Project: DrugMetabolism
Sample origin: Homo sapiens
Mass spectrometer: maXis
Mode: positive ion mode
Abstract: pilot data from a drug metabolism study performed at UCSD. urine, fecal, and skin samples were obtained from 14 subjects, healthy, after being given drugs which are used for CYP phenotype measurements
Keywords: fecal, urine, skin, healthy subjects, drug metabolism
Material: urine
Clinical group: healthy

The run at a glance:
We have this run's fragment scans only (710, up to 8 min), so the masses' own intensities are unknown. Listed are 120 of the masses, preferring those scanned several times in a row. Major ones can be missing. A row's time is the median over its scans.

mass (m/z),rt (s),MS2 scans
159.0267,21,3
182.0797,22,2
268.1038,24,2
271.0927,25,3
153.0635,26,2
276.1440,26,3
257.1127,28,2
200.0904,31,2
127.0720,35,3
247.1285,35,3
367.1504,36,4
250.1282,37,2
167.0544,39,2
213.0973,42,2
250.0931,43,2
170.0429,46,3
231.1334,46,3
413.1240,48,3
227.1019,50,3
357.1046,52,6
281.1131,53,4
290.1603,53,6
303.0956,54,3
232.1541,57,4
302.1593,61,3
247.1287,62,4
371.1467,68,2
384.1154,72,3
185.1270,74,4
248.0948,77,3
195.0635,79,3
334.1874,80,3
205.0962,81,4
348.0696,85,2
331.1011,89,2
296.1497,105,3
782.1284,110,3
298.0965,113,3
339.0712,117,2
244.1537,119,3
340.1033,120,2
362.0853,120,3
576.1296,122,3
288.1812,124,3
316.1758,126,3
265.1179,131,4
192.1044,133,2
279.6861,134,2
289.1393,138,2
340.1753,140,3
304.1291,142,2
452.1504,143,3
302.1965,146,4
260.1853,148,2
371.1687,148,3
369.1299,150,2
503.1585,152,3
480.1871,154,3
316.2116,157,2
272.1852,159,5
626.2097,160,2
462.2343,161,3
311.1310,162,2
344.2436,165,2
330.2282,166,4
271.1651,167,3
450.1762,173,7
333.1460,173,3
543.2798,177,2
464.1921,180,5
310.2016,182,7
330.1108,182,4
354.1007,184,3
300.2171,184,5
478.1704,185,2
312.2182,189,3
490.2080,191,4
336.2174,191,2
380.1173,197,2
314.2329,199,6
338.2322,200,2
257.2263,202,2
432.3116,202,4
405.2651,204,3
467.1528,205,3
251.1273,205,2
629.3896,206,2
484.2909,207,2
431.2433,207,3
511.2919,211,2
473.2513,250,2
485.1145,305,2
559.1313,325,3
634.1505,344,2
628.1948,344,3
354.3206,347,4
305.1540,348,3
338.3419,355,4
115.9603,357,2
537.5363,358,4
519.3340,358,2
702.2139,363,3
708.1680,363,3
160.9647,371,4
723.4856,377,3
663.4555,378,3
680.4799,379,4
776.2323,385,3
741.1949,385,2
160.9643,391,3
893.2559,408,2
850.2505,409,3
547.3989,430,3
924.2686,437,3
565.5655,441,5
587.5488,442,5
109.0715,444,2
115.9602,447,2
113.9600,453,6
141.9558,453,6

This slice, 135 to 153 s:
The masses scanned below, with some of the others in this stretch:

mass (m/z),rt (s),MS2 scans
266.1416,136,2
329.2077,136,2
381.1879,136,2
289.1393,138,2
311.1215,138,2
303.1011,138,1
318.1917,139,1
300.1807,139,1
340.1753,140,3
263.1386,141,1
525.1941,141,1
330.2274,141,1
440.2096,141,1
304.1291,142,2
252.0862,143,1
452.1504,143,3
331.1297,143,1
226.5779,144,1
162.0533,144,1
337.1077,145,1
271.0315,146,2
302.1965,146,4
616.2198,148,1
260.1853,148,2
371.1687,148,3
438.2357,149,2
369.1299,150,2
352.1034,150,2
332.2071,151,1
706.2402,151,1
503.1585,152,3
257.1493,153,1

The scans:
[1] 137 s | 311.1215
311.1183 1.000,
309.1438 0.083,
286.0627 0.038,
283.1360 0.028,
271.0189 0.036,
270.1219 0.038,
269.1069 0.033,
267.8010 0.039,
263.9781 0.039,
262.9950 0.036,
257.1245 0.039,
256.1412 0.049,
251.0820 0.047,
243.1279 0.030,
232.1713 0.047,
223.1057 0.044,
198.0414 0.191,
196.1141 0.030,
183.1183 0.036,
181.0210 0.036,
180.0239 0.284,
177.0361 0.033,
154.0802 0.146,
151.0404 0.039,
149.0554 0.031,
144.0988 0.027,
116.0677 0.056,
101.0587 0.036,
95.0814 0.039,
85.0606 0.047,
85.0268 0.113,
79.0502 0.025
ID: The ion is C12H20N2NaO6+. Another ion of the same compound would help confirm this.

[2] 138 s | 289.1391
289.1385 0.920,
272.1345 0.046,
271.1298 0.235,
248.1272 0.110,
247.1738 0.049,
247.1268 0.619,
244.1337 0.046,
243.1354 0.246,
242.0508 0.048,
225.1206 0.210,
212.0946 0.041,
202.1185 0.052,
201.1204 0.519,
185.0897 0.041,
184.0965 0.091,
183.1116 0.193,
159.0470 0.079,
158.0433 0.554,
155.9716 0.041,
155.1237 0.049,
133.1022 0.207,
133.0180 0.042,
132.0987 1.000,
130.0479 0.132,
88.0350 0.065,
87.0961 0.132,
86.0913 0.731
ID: Likely formula C12H20N2O6 ([M+H]+, ion C12H21N2O6+). Class: Carboxylic acids and derivatives.
Peak formulas, by exact mass: m/z 130.0479 C5H8NO3+; m/z 158.0433 C6H8NO4+; m/z 183.1116 C9H15N2O2+; m/z 184.0965 C9H14NO3+; m/z 185.0897 C8H13N2O3+; m/z 201.1204 C9H17N2O3+; m/z 225.1206 C11H17N2O3+; m/z 243.1354 C11H19N2O4+; m/z 247.1268 C10H19N2O5+; m/z 271.1298 C12H19N2O5+; m/z 289.1385 precursor

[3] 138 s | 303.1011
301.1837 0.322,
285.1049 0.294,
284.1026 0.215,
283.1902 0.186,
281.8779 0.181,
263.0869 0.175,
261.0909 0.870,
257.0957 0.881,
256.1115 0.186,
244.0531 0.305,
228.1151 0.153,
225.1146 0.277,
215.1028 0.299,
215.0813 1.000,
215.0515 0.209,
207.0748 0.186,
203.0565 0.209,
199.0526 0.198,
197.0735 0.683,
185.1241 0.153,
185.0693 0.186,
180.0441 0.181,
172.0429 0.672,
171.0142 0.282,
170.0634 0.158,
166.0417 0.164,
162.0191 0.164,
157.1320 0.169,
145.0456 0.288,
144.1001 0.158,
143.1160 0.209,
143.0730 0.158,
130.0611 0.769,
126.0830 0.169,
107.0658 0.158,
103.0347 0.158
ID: Likely formula C12H18N2O5S ([M+H]+, ion C12H19N2O5S+). A better scan would help confirm this.
Peak formulas, by exact mass: m/z 143.1160 C7H15N2O+; m/z 144.1001 C7H14NO2+; m/z 157.1320 C8H17N2O+; m/z 170.0634 C8H12NOS+; m/z 172.0429 C7H10NO2S+; m/z 185.0693 C11H9N2O+; m/z 197.0735 C9H13N2OS+; m/z 199.0526 C8H11N2O2S+; m/z 207.0748 C10H11N2O3+; m/z 215.0813 C12H11N2O2+; m/z 215.1028 C9H15N2O4+; m/z 257.0957 C11H17N2O3S+; m/z 261.0909 C10H17N2O4S+

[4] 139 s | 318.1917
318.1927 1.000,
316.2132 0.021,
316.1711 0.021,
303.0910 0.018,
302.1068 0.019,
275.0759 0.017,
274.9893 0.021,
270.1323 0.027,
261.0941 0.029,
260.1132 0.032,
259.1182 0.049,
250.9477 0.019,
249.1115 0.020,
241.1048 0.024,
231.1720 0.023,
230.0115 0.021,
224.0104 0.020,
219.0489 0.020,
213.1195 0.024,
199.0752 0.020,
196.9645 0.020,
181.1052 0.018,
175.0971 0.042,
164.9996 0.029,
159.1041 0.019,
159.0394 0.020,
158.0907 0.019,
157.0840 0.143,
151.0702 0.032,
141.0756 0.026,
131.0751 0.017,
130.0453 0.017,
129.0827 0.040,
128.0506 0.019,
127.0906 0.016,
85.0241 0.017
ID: Ion formula probably C15H28NO6+. A better scan would help confirm this.

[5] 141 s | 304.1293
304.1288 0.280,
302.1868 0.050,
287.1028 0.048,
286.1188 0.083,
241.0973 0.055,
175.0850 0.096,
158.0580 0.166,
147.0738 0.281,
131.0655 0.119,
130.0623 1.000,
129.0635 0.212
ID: Tentatively indol-3-ylacetylglutamine, NC(=O)CCC(NC(=O)Cc1c[nH]c2ccccc12)C(=O)O (C15H17N3O4, [M+H]+). Class: Carboxylic acids and derivatives.
Peak formulas, by exact mass: m/z 158.0580 C10H8NO+; m/z 175.0850 C10H11N2O+; m/z 241.0973 C14H13N2O2+; m/z 286.1188 C15H16N3O3+; m/z 287.1028 C15H15N2O4+; m/z 304.1288 precursor
Chance of each structure for C15H17N3O4 [M+H]+: 0.66 indol-3-ylacetylglutamine, NC(=O)CCC(NC(=O)Cc1c[nH]c2ccccc12)C(=O)O; 0.05 NC(=O)CCC(NC(=O)Cc1cc2ccccc2[nH]1)C(=O)O; 0.29 not listed

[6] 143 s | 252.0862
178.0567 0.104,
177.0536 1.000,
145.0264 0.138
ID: The ion is C12H14NO5+.
Peak formulas, by exact mass: m/z 145.0264 C9H5O2+; m/z 177.0536 C10H9O3+

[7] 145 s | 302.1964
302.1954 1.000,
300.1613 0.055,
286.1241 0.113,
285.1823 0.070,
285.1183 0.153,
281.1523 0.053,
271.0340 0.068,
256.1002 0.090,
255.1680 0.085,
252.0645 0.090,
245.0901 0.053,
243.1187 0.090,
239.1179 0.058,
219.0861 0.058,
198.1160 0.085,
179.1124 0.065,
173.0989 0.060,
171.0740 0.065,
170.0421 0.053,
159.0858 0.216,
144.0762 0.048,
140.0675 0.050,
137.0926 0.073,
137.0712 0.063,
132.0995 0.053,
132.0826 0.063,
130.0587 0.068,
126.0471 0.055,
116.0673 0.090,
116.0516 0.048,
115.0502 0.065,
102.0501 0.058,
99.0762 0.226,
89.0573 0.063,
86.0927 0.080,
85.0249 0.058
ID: Ion formula probably C15H28NO5+. A better scan would help confirm this.

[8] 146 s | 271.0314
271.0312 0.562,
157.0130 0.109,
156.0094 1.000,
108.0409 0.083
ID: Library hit: sulfamethizole; C9H10N4O2S2; [M+H]+; Cc1nnc(NS(=O)(=O)c2ccc(N)cc2)s1. Belongs to Benzene and substituted derivatives.

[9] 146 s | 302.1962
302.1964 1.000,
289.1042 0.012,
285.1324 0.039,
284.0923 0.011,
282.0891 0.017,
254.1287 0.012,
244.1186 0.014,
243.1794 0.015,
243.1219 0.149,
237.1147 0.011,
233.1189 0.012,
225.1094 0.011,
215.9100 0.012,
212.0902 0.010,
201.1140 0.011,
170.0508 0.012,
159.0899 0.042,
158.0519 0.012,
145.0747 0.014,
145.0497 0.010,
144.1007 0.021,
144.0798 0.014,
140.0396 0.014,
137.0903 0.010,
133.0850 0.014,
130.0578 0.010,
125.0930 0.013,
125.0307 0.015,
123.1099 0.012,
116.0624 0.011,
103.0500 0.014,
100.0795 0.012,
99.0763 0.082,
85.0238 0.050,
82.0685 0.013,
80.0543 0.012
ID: A weak lead: CAR 8:1;O, C15H27NO5, [M+H]+.
Peak formulas, by exact mass: m/z 133.0850 C6H13O3+; m/z 144.0798 C10H10N+; m/z 144.1007 C7H14NO2+; m/z 145.0497 C6H9O4+; m/z 225.1094 C12H17O4+; m/z 243.1219 C12H19O5+; m/z 244.1186 C11H18NO5+; m/z 302.1964 precursor

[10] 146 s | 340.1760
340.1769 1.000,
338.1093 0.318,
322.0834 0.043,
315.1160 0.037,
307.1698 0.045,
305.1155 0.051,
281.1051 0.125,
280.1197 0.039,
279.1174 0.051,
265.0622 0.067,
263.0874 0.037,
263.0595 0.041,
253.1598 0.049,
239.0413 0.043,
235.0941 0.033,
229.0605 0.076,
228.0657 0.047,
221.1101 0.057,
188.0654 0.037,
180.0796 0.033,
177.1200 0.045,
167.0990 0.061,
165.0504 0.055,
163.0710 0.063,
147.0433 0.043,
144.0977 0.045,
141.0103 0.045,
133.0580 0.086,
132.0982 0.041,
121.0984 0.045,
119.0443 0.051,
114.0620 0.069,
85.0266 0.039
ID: Ion formula probably C17H26NO6+. A better scan would help confirm this.

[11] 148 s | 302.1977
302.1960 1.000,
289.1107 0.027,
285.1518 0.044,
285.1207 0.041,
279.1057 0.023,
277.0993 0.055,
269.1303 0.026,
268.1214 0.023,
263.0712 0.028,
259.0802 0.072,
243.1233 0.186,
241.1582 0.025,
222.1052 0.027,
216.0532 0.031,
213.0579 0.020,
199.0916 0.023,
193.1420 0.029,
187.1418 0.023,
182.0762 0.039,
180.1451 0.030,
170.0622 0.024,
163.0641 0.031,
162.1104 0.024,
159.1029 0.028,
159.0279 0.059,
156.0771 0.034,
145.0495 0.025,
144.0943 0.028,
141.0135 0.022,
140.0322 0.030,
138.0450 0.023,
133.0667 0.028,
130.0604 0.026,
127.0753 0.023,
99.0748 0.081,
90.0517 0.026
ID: Ion formula probably C15H28NO5+. A better scan would help confirm this.

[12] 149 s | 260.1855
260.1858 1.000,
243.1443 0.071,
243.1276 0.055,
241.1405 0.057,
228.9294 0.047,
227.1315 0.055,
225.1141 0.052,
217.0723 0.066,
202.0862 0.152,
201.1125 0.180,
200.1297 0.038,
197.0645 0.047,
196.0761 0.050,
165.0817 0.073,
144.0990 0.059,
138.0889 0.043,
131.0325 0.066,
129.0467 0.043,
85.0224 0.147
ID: Ion formula probably C13H26NO4+. A better scan would help confirm this.

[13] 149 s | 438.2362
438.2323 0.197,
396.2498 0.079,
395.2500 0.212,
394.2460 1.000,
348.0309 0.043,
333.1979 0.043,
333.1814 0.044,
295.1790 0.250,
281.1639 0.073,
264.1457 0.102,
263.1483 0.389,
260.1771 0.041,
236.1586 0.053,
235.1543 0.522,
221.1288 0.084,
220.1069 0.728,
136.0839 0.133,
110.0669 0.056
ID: Likely formula C20H31N5O6 ([M+H]+, ion C20H32N5O6+). Class: Carboxylic acids and derivatives.
Peak formulas, by exact mass: m/z 220.1069 C11H14N3O2+; m/z 221.1288 C12H17N2O2+; m/z 235.1543 C12H19N4O+; m/z 260.1771 C15H22N3O+; m/z 281.1639 C18H21N2O+; m/z 295.1790 C19H23N2O+; m/z 333.1814 C18H25N2O4+; m/z 333.1979 C15H29N2O6+; m/z 394.2460 C19H32N5O4+; m/z 438.2323 precursor

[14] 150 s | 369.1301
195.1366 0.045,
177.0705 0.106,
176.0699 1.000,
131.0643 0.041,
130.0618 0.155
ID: Ion formula probably C16H21N2O8+.
Peak formulas, by exact mass: m/z 176.0699 C10H10NO2+; m/z 195.1366 C12H19O2+
Chance of each structure for C16H17NO8 [M+NH4]+: 0.23 Indolylacetylglucuronide, O=C(Cc1c[nH]c2ccccc12)OC1OC(C(=O)O)C(O)C(O)C1O; 0.06 O=C(O)Cc1cn(C2OC(C(=O)O)C(O)C(O)C2O)c2ccccc12 (in silico); 0.71 not listed

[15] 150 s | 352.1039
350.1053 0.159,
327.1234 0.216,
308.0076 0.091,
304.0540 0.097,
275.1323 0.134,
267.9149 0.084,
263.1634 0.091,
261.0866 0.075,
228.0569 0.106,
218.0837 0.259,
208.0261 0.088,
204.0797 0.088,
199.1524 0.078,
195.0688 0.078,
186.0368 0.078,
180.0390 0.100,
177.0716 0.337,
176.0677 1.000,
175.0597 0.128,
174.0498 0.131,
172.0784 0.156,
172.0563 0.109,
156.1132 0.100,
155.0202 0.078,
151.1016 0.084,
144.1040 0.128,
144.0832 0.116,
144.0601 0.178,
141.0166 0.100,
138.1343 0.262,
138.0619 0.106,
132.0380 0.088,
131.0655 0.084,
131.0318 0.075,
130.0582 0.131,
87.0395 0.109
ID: Ion formula probably C16H18NO8+. A better scan would help confirm this. Much of the strong signal is not assigned to this ion.

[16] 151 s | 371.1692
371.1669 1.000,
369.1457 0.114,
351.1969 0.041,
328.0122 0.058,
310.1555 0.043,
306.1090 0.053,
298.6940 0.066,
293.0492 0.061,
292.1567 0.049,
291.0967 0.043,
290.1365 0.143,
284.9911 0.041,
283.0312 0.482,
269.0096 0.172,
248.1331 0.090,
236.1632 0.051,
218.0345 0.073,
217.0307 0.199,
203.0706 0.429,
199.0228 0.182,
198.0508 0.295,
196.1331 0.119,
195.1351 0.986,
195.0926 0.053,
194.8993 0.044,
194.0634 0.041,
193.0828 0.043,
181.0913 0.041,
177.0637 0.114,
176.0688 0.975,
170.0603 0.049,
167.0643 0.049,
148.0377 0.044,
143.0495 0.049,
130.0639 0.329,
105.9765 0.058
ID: Ion formula probably C16H28NaO8+. Another ion of the same compound would help confirm this.
Peak formulas, by exact mass: m/z 143.0495 C10H7O+; m/z 193.0828 C9H14NaO3+; m/z 195.1351 C10H20NaO2+; m/z 199.0228 C8H7O6+; m/z 203.0706 C12H11O3+; m/z 217.0307 C6H10NaO7+; m/z 371.1669 precursor

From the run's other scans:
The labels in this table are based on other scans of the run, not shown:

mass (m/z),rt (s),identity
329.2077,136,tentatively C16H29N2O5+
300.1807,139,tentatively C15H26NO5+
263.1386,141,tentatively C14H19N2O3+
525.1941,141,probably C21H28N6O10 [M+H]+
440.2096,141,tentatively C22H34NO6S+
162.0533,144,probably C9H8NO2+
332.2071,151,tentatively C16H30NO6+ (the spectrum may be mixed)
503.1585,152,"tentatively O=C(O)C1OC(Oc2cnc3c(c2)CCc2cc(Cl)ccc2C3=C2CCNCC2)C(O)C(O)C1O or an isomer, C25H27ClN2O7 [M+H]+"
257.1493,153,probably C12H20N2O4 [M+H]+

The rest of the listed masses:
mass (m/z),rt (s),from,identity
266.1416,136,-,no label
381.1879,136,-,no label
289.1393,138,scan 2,probably C12H20N2O6 [M+H]+
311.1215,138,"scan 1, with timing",probably [M+Na]+ of the molecule that gives 289.1393 (C12H20N2O6)
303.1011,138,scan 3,probably C12H18N2O5S [M+H]+
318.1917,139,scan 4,tentatively C15H28NO6+
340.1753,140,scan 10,tentatively C17H26NO6+
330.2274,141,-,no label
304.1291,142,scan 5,"tentatively indol-3-ylacetylglutamine, C15H17N3O4 [M+H]+"
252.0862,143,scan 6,C12H14NO5+
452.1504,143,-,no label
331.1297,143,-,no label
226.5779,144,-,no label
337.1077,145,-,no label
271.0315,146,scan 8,"putatively sulfamethizole, C9H10N4O2S2 [M+H]+, often an added standard"
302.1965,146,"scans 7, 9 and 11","tentatively CAR 8:1;O, C15H27NO5 [M+H]+"
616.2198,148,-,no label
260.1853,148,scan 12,tentatively C13H26NO4+
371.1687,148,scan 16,tentatively C16H28NaO8+
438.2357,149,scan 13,probably C20H31N5O6 [M+H]+
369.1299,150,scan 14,tentatively C16H21N2O8+
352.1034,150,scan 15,tentatively C16H18NO8+ (the spectrum may be mixed)
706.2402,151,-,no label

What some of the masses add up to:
- At 138 s, 2 masses probably come from one molecule, C12H20N2O6: 289.1393 [M+H]+ and 311.1215 [M+Na]+.